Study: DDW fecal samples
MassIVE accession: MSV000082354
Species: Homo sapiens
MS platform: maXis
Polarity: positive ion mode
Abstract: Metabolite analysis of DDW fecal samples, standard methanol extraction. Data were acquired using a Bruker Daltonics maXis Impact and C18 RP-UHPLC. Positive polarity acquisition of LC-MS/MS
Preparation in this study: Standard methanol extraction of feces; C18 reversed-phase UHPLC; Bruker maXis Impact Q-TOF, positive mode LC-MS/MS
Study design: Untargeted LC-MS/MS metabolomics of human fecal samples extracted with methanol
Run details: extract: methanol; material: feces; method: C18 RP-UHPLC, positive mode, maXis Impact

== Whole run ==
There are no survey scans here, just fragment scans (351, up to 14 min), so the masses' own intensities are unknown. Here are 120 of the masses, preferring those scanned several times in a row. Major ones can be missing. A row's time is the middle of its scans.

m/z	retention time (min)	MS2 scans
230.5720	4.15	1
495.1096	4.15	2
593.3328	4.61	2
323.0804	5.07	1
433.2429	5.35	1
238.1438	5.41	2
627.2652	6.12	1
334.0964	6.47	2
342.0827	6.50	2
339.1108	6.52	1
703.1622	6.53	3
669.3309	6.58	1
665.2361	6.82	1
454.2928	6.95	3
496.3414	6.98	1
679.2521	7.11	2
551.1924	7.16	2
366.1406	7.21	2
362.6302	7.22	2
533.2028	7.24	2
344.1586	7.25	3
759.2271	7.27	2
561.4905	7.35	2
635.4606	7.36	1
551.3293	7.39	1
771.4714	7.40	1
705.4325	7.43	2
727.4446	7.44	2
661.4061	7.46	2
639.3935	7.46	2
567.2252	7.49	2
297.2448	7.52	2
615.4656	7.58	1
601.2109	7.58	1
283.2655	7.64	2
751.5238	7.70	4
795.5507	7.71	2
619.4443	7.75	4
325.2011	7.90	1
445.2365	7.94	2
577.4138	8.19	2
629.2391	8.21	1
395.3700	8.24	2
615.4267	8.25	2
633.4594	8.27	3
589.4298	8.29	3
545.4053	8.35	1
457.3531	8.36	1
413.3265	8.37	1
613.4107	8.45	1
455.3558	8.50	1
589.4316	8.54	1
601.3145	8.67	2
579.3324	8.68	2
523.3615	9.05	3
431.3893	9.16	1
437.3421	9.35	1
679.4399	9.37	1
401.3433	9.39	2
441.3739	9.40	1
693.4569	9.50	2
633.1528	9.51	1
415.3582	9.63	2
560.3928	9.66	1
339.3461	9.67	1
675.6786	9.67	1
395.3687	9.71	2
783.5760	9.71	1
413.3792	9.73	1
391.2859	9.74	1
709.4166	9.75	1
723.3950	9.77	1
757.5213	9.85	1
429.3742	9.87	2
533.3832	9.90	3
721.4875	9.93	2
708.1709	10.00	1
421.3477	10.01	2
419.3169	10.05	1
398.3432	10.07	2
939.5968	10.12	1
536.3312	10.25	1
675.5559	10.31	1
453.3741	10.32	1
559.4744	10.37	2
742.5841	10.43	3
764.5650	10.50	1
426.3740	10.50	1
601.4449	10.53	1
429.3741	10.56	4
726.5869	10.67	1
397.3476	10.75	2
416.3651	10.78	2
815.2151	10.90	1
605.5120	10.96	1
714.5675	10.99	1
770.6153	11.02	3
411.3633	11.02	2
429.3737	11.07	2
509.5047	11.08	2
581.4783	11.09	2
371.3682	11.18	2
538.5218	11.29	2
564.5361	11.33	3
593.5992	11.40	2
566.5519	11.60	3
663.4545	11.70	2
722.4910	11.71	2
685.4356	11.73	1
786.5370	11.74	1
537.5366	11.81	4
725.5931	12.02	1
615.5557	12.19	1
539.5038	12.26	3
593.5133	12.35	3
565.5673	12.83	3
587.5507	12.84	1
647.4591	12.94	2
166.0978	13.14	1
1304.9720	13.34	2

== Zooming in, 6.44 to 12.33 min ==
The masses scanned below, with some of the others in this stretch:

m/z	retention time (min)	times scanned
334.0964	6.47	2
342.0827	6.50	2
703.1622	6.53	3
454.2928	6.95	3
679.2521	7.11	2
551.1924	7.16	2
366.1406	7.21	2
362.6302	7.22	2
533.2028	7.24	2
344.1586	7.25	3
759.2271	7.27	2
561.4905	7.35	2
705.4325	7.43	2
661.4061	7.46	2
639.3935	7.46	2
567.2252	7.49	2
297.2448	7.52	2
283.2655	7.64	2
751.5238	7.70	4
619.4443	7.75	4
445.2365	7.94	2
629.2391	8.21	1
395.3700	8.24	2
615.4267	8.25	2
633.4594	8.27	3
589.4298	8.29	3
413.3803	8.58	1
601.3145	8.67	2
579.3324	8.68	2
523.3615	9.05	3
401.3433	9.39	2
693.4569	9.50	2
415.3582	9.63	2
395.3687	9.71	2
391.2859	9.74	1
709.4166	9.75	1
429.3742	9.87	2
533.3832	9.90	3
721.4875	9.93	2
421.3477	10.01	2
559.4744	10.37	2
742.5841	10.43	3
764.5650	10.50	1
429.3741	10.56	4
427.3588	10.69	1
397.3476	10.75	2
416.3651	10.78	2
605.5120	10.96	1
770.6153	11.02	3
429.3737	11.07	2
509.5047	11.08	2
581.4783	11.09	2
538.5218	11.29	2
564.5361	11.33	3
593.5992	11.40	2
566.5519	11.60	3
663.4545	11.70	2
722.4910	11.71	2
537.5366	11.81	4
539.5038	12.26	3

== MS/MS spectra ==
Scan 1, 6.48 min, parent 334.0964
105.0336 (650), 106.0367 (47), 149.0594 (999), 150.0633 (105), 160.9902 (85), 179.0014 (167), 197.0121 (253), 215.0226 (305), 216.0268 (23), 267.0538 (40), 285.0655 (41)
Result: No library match. Formula candidates: C15H17N3O4P+ 0.12.

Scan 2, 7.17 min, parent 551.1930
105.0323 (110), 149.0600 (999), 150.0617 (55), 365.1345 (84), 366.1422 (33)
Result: Ion C30H31O10+, likely [M+H]+ of C30H30O10; structure open. (p = 0.92). Likely class: Benzene and substituted derivatives. A better scan would help confirm this.
Assigned peaks:
149.0600 C9H9O2+
Chance of each structure for C30H30O10 [M+H]+:
19% O=C(OCCOCCOC(=O)c1ccccc1C(=O)OCCOCCOC(=O)c1ccccc1)c1ccccc1 (in silico)
81% not listed

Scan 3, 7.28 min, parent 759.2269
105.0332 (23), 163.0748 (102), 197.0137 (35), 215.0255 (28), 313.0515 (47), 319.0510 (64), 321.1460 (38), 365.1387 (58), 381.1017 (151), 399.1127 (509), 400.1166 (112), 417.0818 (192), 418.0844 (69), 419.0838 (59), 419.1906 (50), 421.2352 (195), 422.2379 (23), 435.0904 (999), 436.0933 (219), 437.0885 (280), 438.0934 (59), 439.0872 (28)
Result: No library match. Formula candidates: C32H43N2O17S+ 0.10.

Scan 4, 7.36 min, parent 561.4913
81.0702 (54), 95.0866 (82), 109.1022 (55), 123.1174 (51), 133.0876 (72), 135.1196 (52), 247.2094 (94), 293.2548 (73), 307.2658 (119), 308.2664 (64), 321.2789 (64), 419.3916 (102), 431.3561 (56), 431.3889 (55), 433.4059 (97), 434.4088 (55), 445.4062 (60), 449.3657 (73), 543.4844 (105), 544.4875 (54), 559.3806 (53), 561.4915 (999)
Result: Composition C36H65O4+; not identified further. A better scan would help confirm this.

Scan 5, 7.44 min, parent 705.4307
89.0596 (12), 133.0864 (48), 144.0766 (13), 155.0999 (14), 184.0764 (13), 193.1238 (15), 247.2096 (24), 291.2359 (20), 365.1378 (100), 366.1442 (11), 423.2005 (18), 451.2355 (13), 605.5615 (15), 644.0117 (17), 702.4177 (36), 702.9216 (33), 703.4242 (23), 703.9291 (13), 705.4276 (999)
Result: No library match. No confident formula. Low-mass fragments fit 144.0766 C5H10N3O2+, 133.0864 C6H13O3+, 89.0596 C4H9O2+. Often a marker: 133.0864 (polyethylene glycol unit); isomers are possible.

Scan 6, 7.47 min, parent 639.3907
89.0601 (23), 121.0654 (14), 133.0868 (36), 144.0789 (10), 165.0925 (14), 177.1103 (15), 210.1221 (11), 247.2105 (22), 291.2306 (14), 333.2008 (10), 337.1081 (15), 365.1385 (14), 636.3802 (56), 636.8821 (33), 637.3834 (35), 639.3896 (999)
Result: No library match. No confident formula. Low-mass fragments fit 133.0868 C6H13O3+, 121.0654 C8H9O+, 89.0601 C4H9O2+. Often a marker: 133.0868 (polyethylene glycol unit), 89.0601 (polyethylene glycol unit); isomers are possible.

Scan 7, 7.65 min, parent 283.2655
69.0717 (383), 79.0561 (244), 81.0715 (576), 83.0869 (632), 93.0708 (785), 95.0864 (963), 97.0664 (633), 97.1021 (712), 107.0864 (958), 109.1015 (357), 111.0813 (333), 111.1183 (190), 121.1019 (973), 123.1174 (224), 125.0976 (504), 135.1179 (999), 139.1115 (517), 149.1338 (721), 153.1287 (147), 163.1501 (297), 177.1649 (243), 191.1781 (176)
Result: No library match. No confident formula. Low-mass fragments fit 123.1174 C9H15+, 111.0813 C7H11O+, 97.1021 C7H13+, 95.0864 C7H11+.

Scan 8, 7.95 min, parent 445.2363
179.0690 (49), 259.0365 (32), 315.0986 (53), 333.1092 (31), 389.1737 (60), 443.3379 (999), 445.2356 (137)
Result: Tentative composition C20H39NaO7P+. Much of the strong signal is not assigned to this ion.

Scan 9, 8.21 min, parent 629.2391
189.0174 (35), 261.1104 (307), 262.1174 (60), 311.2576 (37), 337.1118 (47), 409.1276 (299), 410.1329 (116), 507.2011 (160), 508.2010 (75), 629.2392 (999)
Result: Tentative composition C34H38NaO10+. (p = 0.65).
Assigned peaks:
261.1104 C13H18NaO4+
262.1174 C13H19NaO4+•
629.2392 C34H38NaO10+ precursor

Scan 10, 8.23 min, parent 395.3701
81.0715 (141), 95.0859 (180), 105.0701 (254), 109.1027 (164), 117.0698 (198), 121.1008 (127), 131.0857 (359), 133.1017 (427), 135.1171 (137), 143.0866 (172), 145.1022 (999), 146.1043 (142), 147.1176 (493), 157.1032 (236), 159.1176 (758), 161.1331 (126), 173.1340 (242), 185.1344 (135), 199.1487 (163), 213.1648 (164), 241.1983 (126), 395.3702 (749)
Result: Ion C29H47+, likely [M+H-2H2O]+ of C29H50O2; structure open. (p = 0.90).
Assigned peaks:
95.0859 C7H11+
105.0701 C8H9+
117.0698 C9H9+
121.1008 C9H13+
131.0857 C10H11+
133.1017 C10H13+
135.1171 C10H15+
143.0866 C11H11+
145.1022 C11H13+
147.1176 C11H15+
159.1176 C12H15+
161.1331 C12H17+
199.1487 C15H19+
213.1648 C16H21+
395.3702 C29H47+ precursor
Chance of each structure for C29H50O2 [M+H-2H2O]+:
11% Ikshusterol, CCC(CCC(C)C1CCC2C3C(O)C=C4CC(O)CCC4(C)C3CCC12C)C(C)C
89% not listed

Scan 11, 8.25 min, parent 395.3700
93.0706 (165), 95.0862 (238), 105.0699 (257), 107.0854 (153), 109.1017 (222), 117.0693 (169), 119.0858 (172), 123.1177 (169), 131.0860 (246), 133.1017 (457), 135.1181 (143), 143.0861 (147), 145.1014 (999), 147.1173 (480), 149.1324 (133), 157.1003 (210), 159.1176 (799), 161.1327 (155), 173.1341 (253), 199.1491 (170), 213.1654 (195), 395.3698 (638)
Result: Tentative composition C29H47+. (p = 0.88).
Assigned peaks:
93.0706 C7H9+
95.0862 C7H11+
105.0699 C8H9+
107.0854 C8H11+
109.1017 C8H13+
117.0693 C9H9+
119.0858 C9H11+
123.1177 C9H15+
131.0860 C10H11+
133.1017 C10H13+
143.0861 C11H11+
145.1014 C11H13+
147.1173 C11H15+
149.1324 C11H17+
159.1176 C12H15+
161.1327 C12H17+
199.1491 C15H19+
395.3698 C29H47+ precursor
Chance of each structure:
19% Ikshusterol, CCC(CCC(C)C1CCC2C3C(O)C=C4CC(O)CCC4(C)C3CCC12C)C(C)C as [M+H-2H2O]+
4% Stigmast-4-ene-3,6-diol, CCC(CCC(C)C1CCC2C3CC(O)C4=CC(O)CCC4(C)C3CCC12C)C(C)C as [M+H-2H2O]+
4% CCC(CCC(C)C1CCC2C3C=CC4=CC=CCC4(C)C3CCC12C)C(C)C as [M+H]+
73% not listed

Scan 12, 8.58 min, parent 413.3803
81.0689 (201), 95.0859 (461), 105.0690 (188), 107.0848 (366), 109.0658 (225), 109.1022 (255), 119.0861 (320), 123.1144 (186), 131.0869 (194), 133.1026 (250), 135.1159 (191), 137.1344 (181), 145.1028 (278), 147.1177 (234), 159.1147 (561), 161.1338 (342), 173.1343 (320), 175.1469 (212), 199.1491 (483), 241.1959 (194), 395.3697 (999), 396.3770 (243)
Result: Composition C29H49O+; not identified further.

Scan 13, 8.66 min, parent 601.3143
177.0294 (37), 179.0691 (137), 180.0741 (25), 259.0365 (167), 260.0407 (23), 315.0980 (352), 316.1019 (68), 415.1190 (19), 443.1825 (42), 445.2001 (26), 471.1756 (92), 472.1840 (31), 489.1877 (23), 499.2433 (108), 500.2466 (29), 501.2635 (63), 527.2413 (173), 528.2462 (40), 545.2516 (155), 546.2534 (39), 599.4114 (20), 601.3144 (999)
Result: Ion C28H51NaO10P+, likely [M+Na]+ of C28H51O10P; structure open. (p = 0.85).
Assigned peaks:
177.0294 C4H11NaO4P+
179.0691 C8H12NaO3+
443.1825 C19H33NaO8P+
445.2001 C21H34O8P+
471.1756 C20H33NaO9P+
489.1877 C20H35NaO10P+
501.2635 C25H42O8P+
527.2413 C24H41NaO9P+ (loss of C4H10O)
545.2516 C24H43NaO10P+ (loss of C4H8)
601.3144 C28H51NaO10P+ precursor

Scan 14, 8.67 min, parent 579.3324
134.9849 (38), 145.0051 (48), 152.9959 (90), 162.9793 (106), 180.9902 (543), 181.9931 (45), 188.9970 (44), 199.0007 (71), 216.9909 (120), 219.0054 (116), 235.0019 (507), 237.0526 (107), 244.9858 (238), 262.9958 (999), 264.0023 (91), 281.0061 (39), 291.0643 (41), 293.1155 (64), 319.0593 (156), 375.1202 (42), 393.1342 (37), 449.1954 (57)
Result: Appears at about the same time as scan 13, and together they fit one molecule, C28H51O10P, as [M+Na]+ there and [M+H]+ here. So this ion is probably C28H52O10P+.
Assigned peaks:
145.0051 C5H6O3P+
162.9793 C4H4O5P+
180.9902 C4H6O6P+
199.0007 C4H8O7P+
216.9909 C7H6O6P+
219.0054 C7H8O6P+
237.0526 C8H14O6P+
244.9858 C8H6O7P+
262.9958 C8H8O8P+
293.1155 C12H22O6P+
449.1954 C20H34O9P+
Chance of each structure for C28H51O10P [M+H]+:
18% CCCCOC(=O)CC(C(=O)OCCCC)P(=O)(OCCCC)C(CC(=O)OCCCC)C(=O)OCCCC (in silico)
82% not listed

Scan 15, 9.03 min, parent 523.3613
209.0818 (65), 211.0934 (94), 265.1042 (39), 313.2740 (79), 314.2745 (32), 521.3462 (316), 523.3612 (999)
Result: Composition C28H52NaO7+; not identified further.

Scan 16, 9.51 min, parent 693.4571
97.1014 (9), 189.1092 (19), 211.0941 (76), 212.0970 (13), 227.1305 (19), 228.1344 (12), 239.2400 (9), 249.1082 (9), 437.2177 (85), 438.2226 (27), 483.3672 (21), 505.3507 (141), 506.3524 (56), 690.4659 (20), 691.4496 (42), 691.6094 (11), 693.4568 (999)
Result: Tentative composition C37H66NaO10+. A better scan would help confirm this.

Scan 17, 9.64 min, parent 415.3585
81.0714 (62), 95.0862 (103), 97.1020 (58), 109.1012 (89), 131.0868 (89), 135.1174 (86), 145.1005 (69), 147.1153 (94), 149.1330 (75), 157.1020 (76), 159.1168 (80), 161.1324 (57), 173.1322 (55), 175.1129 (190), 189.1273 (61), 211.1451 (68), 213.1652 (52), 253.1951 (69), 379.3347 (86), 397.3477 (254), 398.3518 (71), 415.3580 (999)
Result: Ion C28H47O2+, likely [M+H]+ of C28H46O2; structure open. (p = 0.77). Likely class: Steroids and steroid derivatives.
Assigned peaks:
95.0862 C7H11+
97.1020 C7H13+
109.1012 C8H13+
135.1174 C10H15+
145.1005 C11H13+
149.1330 C11H17+
157.1020 C12H13+
159.1168 C12H15+
161.1324 C12H17+
173.1322 C13H17+
175.1129 C12H15O+
189.1273 C13H17O+
213.1652 C16H21+
379.3347 C28H43+ (loss of 2 H2O)
397.3477 C28H45O+ (loss of H2O)
415.3580 C28H47O2+ precursor
Chance of each structure for C28H46O2 [M+H]+:
12% 7-Ketocampesterol, CC(C)C(C)CCC(C)C1CCC2C3C(=O)C=C4CC(O)CCC4(C)C3CCC12C
10% CC(C)C(C)CCC(C)C1CCC2C3C(C=O)=C4CC(O)CCC4(C)C3CCC12C
4% 5a-Campestan-3,6-dion, CC(C)C(C)CCC(C)C1CCC2C3CC(=O)C4CC(=O)CCC4(C)C3CCC12C
4% CCC(CCCC1CCC2C3C(=O)C=C4CC(O)CCC4(C)C3CCC12C)C(C)C
3% CC(CCCC(C)(C)C)C1CCC2C3C(=O)C=C4CC(O)CCC4(C)C3CCC12C
67% not listed

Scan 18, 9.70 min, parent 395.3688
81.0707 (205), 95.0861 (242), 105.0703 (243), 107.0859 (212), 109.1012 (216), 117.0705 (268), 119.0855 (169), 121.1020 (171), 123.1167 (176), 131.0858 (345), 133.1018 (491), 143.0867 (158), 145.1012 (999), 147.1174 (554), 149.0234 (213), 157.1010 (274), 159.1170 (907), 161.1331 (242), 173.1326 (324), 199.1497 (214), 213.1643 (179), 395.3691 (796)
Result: Tentative composition C29H47+. (p = 0.88). Likely class: Steroids and steroid derivatives.
Assigned peaks:
81.0707 C6H9+
95.0861 C7H11+
105.0703 C8H9+
107.0859 C8H11+
109.1012 C8H13+
117.0705 C9H9+
119.0855 C9H11+
121.1020 C9H13+
123.1167 C9H15+
131.0858 C10H11+
133.1018 C10H13+
145.1012 C11H13+
147.1174 C11H15+
157.1010 C12H13+
159.1170 C12H15+
161.1331 C12H17+
173.1326 C13H17+
213.1643 C16H21+
395.3691 C29H47+ precursor
Chance of each structure:
19% Ikshusterol, CCC(CCC(C)C1CCC2C3C(O)C=C4CC(O)CCC4(C)C3CCC12C)C(C)C as [M+H-2H2O]+
4% Stigmast-4-ene-3,6-diol, CCC(CCC(C)C1CCC2C3CC(O)C4=CC(O)CCC4(C)C3CCC12C)C(C)C as [M+H-2H2O]+
4% CCC(CCC(C)C1CCC2C3C=CC4=CC=CCC4(C)C3CCC12C)C(C)C as [M+H]+
73% not listed

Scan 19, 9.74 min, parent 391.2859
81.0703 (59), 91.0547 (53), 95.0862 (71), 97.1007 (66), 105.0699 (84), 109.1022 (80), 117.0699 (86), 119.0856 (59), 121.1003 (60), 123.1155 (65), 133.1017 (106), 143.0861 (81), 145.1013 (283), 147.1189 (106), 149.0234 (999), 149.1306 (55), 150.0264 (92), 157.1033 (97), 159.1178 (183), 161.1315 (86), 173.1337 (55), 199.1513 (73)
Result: Ion C24H39O4+, likely [M+H]+ of C24H38O4; structure open. (p = 0.78). Likely class: Steroids and steroid derivatives.
Assigned peaks:
81.0703 C6H9+
91.0547 C7H7+
95.0862 C7H11+
97.1007 C7H13+
105.0699 C8H9+
109.1022 C8H13+
117.0699 C9H9+
119.0856 C9H11+
133.1017 C10H13+
143.0861 C11H11+
145.1013 C11H13+
149.0234 C8H5O3+
159.1178 C12H15+
173.1337 C13H17+
Chance of each structure for C24H38O4 [M+H]+:
28% Dioctyl Phthalate, CCCCCCCCOC(=O)c1ccccc1C(=O)OCCCCCCCC
72% not listed

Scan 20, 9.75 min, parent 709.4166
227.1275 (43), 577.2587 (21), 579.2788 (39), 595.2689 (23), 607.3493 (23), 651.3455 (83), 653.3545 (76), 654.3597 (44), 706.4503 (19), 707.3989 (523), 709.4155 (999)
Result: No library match. Formula candidates: C38H61O12+ 0.53. The first would be C38H60O12 as [M+H]+. Under C38H61O12+: fragment formulas: 653.3545 C34H53O12+, 607.3493 C33H51O10+, 579.2788 C30H43O11+, 227.1275 C12H19O4+. Losses from the precursor: C4H8 to 653.3545.

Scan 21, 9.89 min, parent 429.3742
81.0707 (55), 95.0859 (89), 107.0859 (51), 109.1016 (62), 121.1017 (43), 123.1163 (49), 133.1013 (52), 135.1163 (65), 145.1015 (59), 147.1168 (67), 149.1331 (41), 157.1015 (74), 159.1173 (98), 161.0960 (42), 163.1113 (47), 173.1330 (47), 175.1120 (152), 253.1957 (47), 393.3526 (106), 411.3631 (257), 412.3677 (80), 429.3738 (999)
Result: Tentatively CCC(CCC(C)C1CCC2C3C(=O)C=C4CC(O)CCC4(C)C3CCC12C)C(C)C or a related isomer (C29H48O2, [M+H]+). (p = 0.51). Likely class: Steroids and steroid derivatives.
Assigned peaks:
81.0707 C6H9+
95.0859 C7H11+
107.0859 C8H11+
109.1016 C8H13+
121.1017 C9H13+
123.1163 C9H15+
133.1013 C10H13+
135.1163 C10H15+
145.1015 C11H13+
147.1168 C11H15+
149.1331 C11H17+
157.1015 C12H13+
159.1173 C12H15+
161.0960 C11H13O+
163.1113 C11H15O+
173.1330 C13H17+
175.1120 C12H15O+
393.3526 C29H45+ (loss of 2 H2O)
411.3631 C29H47O+ (loss of H2O)
429.3738 C29H49O2+ precursor
Chance of each structure for C29H48O2 [M+H]+:
24% CCC(CCC(C)C1CCC2C3C(=O)C=C4CC(O)CCC4(C)C3CCC12C)C(C)C
10% 6alpha-hydroxystigmast-4-en-3-one, CCC(CCC(C)C1CCC2C3CC(O)C4=CC(=O)CCC4(C)C3CCC12C)C(C)C
5% CCC(CCC(C)C1CCC2C3C(C=O)=C4CC(O)CCC4(C)C3CCC12C)C(C)C
61% not listed

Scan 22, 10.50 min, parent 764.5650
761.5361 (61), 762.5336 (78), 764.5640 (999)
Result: Composition C42H79NNaO9+; not identified further. Another ion of the same compound would help confirm this.

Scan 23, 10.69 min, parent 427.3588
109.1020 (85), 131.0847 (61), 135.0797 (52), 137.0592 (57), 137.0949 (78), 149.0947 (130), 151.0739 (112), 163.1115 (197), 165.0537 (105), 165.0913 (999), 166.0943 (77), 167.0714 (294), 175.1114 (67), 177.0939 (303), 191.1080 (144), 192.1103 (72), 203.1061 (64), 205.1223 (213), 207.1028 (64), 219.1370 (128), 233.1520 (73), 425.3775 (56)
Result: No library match. No confident formula. Low-mass fragments fit 167.0714 C9H11O3+, 109.1020 C8H13+.

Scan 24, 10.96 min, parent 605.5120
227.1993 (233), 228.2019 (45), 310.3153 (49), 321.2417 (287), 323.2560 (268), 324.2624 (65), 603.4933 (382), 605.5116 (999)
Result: Composition C36H70NaO5+; not identified further. Another ion of the same compound would help confirm this.

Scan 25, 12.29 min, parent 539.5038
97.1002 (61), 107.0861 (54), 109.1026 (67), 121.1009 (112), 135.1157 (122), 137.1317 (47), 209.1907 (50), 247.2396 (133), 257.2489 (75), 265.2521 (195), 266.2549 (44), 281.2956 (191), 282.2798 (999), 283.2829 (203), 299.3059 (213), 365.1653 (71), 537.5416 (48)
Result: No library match. No confident formula. Low-mass fragments fit 121.1009 C9H13+, 107.0861 C8H11+.

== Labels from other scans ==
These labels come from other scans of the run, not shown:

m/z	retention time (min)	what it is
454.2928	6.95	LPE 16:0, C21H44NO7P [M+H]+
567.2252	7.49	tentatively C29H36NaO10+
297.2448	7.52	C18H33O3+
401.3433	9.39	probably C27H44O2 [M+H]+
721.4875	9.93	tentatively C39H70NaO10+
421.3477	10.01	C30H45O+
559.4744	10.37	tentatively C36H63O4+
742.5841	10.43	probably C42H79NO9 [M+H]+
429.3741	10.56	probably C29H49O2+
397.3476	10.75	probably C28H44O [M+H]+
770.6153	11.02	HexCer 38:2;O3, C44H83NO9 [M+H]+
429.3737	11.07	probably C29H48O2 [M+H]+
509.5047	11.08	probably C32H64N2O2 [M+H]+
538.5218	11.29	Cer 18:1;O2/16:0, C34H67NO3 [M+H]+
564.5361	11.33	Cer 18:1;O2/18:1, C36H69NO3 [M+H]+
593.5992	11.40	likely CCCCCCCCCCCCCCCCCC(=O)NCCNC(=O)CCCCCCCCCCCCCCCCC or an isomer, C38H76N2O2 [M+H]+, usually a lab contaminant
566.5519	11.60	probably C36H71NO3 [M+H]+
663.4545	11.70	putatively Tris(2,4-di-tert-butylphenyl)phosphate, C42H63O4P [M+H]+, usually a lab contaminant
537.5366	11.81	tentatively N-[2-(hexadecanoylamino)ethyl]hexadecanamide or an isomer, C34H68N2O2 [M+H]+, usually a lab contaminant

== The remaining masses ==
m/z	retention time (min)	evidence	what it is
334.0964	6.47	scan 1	unassigned
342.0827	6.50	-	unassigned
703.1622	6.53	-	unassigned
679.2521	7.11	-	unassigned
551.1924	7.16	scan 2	probably C30H30O10 [M+H]+
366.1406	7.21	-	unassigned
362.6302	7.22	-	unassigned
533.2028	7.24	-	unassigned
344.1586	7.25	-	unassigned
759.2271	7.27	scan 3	unassigned
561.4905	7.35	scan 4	probably C36H65O4+
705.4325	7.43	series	probably a PEG-type polymer or detergent, in a series 44.026 Da apart in neutral mass
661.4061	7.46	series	probably a PEG-type polymer or detergent, in a series 44.026 Da apart in neutral mass
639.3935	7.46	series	probably a PEG-type polymer or detergent, in a series 44.026 Da apart in neutral mass
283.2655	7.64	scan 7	unassigned
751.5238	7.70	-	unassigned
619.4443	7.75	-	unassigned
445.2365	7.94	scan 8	tentatively C20H39NaO7P+ (the spectrum may be mixed)
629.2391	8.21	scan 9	tentatively C34H38NaO10+
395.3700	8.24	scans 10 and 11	probably C29H50O2 [M+H-2H2O]+
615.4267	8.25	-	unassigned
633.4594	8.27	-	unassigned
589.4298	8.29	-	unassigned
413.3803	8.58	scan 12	probably C29H49O+
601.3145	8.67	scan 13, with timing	probably [M+Na]+ of the molecule that gives 579.3324 (C28H51O10P)
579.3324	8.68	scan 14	probably C28H51O10P [M+H]+
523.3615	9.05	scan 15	probably C28H52NaO7+
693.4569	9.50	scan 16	tentatively C37H66NaO10+
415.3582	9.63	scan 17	probably C28H46O2 [M+H]+
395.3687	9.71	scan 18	tentatively C29H47+
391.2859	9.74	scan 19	probably C24H38O4 [M+H]+
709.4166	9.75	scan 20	unassigned
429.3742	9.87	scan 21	tentatively CCC(CCC(C)C1CCC2C3C(=O)C=C4CC(O)CCC4(C)C3CCC12C)C(C)C or an isomer, C29H48O2 [M+H]+
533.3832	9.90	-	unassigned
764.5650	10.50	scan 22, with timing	probably [M+Na]+ of the molecule that gives 742.5841 (C42H79NO9)
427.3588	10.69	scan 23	unassigned
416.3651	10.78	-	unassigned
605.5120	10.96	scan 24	probably C36H70NaO5+
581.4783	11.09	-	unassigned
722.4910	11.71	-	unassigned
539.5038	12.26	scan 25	unassigned

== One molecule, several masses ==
- At 8.68 min, 2 masses probably come from one molecule, C28H51O10P: 579.3324 [M+H]+ and 601.3145 [M+Na]+.
- At 10.43 min, 2 masses probably come from one molecule, C42H79NO9: 742.5841 [M+H]+ and 764.5650 [M+Na]+.